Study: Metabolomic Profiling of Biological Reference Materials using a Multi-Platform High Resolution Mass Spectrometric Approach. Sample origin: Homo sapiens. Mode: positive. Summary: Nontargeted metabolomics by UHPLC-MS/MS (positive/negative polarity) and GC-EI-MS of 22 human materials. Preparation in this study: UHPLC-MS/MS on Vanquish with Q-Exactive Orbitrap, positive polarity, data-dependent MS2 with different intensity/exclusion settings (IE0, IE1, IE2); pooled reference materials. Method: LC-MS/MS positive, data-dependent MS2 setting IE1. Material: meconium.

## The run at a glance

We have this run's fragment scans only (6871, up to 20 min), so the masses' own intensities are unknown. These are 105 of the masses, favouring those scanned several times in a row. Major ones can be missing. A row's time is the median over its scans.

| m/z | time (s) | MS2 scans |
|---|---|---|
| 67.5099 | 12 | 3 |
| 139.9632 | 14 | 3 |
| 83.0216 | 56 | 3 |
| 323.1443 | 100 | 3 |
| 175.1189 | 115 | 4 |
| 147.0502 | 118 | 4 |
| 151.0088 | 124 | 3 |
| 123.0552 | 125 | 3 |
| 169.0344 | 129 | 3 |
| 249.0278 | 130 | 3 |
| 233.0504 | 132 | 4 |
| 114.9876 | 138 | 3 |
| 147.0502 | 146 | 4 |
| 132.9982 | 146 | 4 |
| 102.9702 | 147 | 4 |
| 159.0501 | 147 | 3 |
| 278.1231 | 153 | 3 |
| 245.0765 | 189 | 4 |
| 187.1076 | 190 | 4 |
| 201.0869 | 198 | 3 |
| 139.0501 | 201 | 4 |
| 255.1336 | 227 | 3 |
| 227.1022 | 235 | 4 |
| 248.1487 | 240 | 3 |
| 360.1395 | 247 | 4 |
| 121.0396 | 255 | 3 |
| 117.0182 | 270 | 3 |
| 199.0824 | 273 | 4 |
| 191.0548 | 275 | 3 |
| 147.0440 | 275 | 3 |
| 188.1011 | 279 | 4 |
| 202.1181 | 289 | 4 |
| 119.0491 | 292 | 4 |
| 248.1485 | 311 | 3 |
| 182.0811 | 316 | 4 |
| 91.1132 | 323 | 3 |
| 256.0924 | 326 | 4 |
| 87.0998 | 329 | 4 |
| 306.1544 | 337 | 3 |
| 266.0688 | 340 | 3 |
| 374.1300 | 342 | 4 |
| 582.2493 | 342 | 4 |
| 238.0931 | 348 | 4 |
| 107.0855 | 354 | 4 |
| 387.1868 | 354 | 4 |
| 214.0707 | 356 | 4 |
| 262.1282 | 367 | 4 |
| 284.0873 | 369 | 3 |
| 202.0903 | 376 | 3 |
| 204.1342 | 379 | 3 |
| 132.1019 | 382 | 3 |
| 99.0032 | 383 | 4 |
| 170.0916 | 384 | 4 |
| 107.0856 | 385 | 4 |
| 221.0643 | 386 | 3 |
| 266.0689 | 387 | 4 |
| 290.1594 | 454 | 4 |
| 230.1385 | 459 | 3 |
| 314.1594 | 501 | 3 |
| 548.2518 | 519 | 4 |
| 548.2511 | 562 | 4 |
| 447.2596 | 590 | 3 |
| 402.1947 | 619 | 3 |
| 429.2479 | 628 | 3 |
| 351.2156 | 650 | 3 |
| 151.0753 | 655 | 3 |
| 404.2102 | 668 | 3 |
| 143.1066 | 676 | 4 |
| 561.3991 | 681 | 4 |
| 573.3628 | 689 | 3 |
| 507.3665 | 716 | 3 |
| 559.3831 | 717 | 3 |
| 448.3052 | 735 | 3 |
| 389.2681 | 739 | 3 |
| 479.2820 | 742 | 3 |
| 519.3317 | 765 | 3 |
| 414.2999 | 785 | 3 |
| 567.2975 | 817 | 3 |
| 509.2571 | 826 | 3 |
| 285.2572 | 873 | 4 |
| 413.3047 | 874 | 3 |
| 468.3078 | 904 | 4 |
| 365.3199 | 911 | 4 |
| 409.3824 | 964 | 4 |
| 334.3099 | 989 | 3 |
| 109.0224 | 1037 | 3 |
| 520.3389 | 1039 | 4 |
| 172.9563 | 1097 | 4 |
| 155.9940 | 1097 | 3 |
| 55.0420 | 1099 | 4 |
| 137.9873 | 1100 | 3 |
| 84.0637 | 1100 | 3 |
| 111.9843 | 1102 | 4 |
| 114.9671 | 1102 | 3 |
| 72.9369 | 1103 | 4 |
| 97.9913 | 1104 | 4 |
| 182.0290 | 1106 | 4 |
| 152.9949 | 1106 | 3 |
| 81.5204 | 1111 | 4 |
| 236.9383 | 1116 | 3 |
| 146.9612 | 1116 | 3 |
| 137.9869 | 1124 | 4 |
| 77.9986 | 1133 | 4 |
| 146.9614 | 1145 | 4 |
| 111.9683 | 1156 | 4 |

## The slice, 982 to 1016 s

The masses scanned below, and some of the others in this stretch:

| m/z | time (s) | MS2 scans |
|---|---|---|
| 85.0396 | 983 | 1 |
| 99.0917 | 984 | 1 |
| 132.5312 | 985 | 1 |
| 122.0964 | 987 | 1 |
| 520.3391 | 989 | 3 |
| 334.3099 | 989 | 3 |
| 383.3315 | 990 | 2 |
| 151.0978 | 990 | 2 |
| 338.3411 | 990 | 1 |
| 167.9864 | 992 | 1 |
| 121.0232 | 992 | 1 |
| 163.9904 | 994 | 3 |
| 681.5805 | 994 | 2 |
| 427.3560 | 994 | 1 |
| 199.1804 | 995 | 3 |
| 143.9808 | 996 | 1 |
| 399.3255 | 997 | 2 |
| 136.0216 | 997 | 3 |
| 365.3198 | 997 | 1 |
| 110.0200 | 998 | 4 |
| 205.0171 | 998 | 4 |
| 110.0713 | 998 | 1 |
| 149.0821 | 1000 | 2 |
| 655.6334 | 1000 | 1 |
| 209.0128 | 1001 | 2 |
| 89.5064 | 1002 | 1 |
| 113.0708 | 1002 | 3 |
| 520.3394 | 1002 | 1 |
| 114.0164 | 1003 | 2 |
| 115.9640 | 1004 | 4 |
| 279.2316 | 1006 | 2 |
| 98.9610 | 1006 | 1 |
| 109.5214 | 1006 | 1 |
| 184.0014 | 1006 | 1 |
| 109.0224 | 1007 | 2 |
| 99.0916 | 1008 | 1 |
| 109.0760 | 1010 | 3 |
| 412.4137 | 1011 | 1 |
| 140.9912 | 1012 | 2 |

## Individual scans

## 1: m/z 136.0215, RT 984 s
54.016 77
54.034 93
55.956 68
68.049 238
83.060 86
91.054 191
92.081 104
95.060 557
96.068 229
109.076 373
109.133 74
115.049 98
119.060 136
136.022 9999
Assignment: Best ion formula, uncertain: C7H6NS+.

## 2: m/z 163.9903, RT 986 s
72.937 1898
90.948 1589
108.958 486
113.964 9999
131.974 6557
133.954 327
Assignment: Reads as inorganic or metal-containing ion.

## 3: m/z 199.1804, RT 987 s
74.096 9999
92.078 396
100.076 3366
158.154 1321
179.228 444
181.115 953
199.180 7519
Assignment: Likely formula C11H22N2O ([M+H]+, ion C11H23N2O+).
Peak formulas, by exact mass: 74.096: C4H12N+ | 100.076: C5H10NO+ | 158.154: C9H20NO+ | 199.180: C11H23N2O+ precursor
Possible structures for C11H22N2O [M+H]+ (probability): 3-cyclohexyl-1,1-diethylurea, CCN(CC)C(=O)NC1CCCCC1 0.19 | none of these 0.81

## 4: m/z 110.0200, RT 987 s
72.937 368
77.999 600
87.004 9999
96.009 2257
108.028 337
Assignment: Reads as inorganic or metal-containing ion.

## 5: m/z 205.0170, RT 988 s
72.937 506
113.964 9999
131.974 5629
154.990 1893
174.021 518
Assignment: Reads as inorganic or metal-containing ion.

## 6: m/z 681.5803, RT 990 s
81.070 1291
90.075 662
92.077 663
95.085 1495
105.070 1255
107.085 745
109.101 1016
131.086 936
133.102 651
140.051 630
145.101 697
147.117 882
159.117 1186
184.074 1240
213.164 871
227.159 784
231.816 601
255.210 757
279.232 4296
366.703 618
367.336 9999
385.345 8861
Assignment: Best ion formula, uncertain: C45H77O4+.
Peak formulas, by exact mass: 81.070: C6H9+ | 95.085: C7H11+ | 105.070: C8H9+ | 107.085: C8H11+ | 109.101: C8H13+ | 131.086: C10H11+ | 133.102: C10H13+ | 145.101: C11H13+ | 147.117: C11H15+ | 159.117: C12H15+ | 213.164: C16H21+ | 279.232: C18H31O2+ | 367.336: C27H43+ | 385.345: C27H45O+

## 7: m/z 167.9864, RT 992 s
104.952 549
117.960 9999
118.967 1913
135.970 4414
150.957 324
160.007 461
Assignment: Reads as inorganic or metal-containing ion.

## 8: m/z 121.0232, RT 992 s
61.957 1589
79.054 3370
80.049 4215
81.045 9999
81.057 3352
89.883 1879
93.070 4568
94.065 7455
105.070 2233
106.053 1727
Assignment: No confident formula. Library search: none.

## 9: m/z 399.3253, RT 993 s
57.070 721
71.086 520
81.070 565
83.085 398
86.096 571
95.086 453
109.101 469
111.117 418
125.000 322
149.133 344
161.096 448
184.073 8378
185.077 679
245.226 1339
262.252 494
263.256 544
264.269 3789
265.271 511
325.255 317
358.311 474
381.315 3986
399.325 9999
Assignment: Losses from the precursor: H2O to 381.315. Low-mass fragments fit 109.101 C8H13+, 95.086 C7H11+, 86.096 C5H12N+, 81.070 C6H9+, 71.086 C5H11+, 57.070 C4H9+. No confident formula. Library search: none.

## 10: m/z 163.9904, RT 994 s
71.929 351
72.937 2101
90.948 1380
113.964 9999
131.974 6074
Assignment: Reads as inorganic or metal-containing ion.

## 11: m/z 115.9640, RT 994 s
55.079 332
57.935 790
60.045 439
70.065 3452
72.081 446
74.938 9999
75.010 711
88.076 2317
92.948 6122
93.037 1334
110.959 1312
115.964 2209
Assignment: Likely nickel adduct ion: NiC2H4NO+.

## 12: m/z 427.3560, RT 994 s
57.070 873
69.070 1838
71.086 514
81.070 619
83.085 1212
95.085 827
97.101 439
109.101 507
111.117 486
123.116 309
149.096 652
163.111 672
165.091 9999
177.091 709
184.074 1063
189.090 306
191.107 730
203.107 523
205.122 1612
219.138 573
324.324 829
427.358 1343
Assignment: Likely formula C29H46O2 ([M+H]+, ion C29H47O2+). Class: Prenol lipids.
Peak formulas, by exact mass: 57.070: C4H9+ | 69.070: C5H9+ | 71.086: C5H11+ | 81.070: C6H9+ | 83.085: C6H11+ | 95.085: C7H11+ | 97.101: C7H13+ | 109.101: C8H13+ | 111.117: C8H15+ | 149.096: C10H13O+ | 163.111: C11H15O+ | 165.091: C10H13O2+ | 177.091: C11H13O2+ | 191.107: C12H15O2+ | 203.107: C13H15O2+ | 205.122: C13H17O2+ | 219.138: C14H19O2+ | 427.358: C29H47O2+ precursor
Possible structures for C29H46O2 [M+H]+ (probability): CC(C)=CCCC(C)=CCCC(C)CCCC1(C)CCc2c(C)c(O)c(C)c(C)c2O1 0.49 | none of these 0.51

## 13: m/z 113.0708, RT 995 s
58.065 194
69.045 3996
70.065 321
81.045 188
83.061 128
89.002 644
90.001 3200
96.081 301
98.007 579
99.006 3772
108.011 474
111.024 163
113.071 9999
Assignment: Likely formula C5H8N2O ([M+H]+, ion C5H9N2O+).

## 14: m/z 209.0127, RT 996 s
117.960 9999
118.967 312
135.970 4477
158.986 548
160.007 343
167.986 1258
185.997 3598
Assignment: Reads as inorganic or metal-containing ion.

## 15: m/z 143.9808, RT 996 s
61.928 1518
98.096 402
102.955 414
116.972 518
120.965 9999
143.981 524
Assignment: Reads as inorganic or metal-containing ion. This scan alone may not settle the call.

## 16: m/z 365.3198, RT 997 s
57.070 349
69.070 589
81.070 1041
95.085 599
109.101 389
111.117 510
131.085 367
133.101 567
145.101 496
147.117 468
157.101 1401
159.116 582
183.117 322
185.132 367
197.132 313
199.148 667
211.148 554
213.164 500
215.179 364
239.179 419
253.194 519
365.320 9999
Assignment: Likely formula C27H44O2 ([M+H-2H2O]+, ion C27H41+). Class: Steroids and steroid derivatives.
Peak formulas, by exact mass: 57.070: C4H9+ | 69.070: C5H9+ | 81.070: C6H9+ | 95.085: C7H11+ | 109.101: C8H13+ | 111.117: C8H15+ | 131.085: C10H11+ | 133.101: C10H13+ | 145.101: C11H13+ | 147.117: C11H15+ | 157.101: C12H13+ | 159.116: C12H15+ | 183.117: C14H15+ | 185.132: C14H17+ | 197.132: C15H17+ | 199.148: C15H19+ | 211.148: C16H19+ | 213.164: C16H21+ | 215.179: C16H23+ | 239.179: C18H23+ | 365.320: C27H41+ precursor
Possible structures for C27H44O2 [M+H-2H2O]+ (probability): cholesta-5,7-dien-3beta,25-diol, CC(CCCC(C)(C)O)C1CCC2C3=CC=C4CC(O)CCC4(C)C3CCC21C 0.05 | CC(C)CCC(O)C(C)C1CCC2C3=CC=C4CC(O)CCC4(C)C3CCC21C 0.04 | CC(C)CCCC(C)(O)C1CCC2C3=CC=C4CC(O)CCC4(C)C3CCC21C 0.04 | CC(C)CCCC(C)C1CCC2C3C=CC4=CC(O)CC(O)C4(C)C3CCC12C 0.04 | none of these 0.83

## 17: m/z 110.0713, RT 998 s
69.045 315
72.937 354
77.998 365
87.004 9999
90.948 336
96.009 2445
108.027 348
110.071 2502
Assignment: Best ion formula, uncertain: C5H8N3+. This scan alone may not settle the call. Much of the strong signal is not assigned to this ion.

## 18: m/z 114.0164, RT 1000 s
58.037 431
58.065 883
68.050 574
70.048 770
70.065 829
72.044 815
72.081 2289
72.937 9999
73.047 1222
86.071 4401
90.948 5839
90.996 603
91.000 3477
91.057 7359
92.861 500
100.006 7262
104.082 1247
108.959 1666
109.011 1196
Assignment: No confident formula. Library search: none.

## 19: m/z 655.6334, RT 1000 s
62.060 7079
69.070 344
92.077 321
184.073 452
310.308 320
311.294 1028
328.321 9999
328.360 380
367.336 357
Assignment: Composition C40H83N2O4+; not identified further. Class: Organonitrogen compounds.
Peak formulas, by exact mass: 62.060: C2H8NO+ | 311.294: C20H39O2+ | 328.321: C20H42NO2+

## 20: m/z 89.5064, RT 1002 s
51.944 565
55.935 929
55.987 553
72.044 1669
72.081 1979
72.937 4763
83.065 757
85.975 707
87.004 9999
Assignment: No confident formula. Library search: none.

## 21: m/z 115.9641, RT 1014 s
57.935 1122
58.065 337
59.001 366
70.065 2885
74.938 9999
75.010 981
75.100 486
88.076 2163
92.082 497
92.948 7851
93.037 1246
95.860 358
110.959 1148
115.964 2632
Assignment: Reads as inorganic or metal-containing ion.

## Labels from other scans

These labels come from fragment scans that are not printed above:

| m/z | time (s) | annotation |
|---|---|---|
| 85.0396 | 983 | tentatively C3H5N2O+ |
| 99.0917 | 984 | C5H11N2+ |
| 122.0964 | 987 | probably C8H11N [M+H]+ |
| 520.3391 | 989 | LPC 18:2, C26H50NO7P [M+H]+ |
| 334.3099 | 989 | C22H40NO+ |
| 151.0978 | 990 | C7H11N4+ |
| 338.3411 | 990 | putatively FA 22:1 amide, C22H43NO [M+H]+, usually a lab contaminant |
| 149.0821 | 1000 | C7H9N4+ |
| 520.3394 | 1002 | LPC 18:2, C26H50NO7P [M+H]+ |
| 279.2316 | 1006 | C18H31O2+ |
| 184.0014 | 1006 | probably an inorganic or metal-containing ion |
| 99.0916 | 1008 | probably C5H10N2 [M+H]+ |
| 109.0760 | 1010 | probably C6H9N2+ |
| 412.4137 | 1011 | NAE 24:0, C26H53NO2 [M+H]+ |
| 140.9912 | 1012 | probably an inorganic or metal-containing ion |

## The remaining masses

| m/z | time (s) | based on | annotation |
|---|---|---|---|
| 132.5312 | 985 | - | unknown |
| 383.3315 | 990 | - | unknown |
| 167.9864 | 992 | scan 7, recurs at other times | probably an inorganic or metal-containing ion (perhaps background, or a peak's tail) |
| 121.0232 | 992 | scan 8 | unknown |
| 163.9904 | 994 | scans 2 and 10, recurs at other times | probably an inorganic or metal-containing ion (perhaps background, or a peak's tail) |
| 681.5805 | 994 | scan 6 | tentatively C45H77O4+ |
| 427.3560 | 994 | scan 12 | probably C29H46O2 [M+H]+ |
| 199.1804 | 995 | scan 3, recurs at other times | probably C11H22N2O [M+H]+ (perhaps background, or a peak's tail) |
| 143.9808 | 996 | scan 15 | probably an inorganic or metal-containing ion |
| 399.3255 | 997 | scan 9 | unknown |
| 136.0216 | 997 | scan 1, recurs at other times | tentatively C7H6NS+ (perhaps background, or a peak's tail) |
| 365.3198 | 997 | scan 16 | probably C27H44O2 [M+H-2H2O]+ |
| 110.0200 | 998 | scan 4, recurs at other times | probably an inorganic or metal-containing ion (perhaps background, or a peak's tail) |
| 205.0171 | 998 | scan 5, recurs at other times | probably an inorganic or metal-containing ion (perhaps background, or a peak's tail) |
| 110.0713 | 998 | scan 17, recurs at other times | tentatively C5H8N3+ (the spectrum may be mixed) (perhaps background, or a peak's tail) |
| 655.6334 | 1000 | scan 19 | C40H83N2O4+ |
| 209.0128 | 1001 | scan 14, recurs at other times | probably an inorganic or metal-containing ion (perhaps background, or a peak's tail) |
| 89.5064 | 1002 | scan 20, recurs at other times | unknown (perhaps background, or a peak's tail) |
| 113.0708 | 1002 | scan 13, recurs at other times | probably C5H8N2O [M+H]+ (perhaps background, or a peak's tail) |
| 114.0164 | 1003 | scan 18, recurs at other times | unknown (perhaps background, or a peak's tail) |
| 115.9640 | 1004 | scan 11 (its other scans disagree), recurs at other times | probably a nickel adduct ion (perhaps background, or a peak's tail) |
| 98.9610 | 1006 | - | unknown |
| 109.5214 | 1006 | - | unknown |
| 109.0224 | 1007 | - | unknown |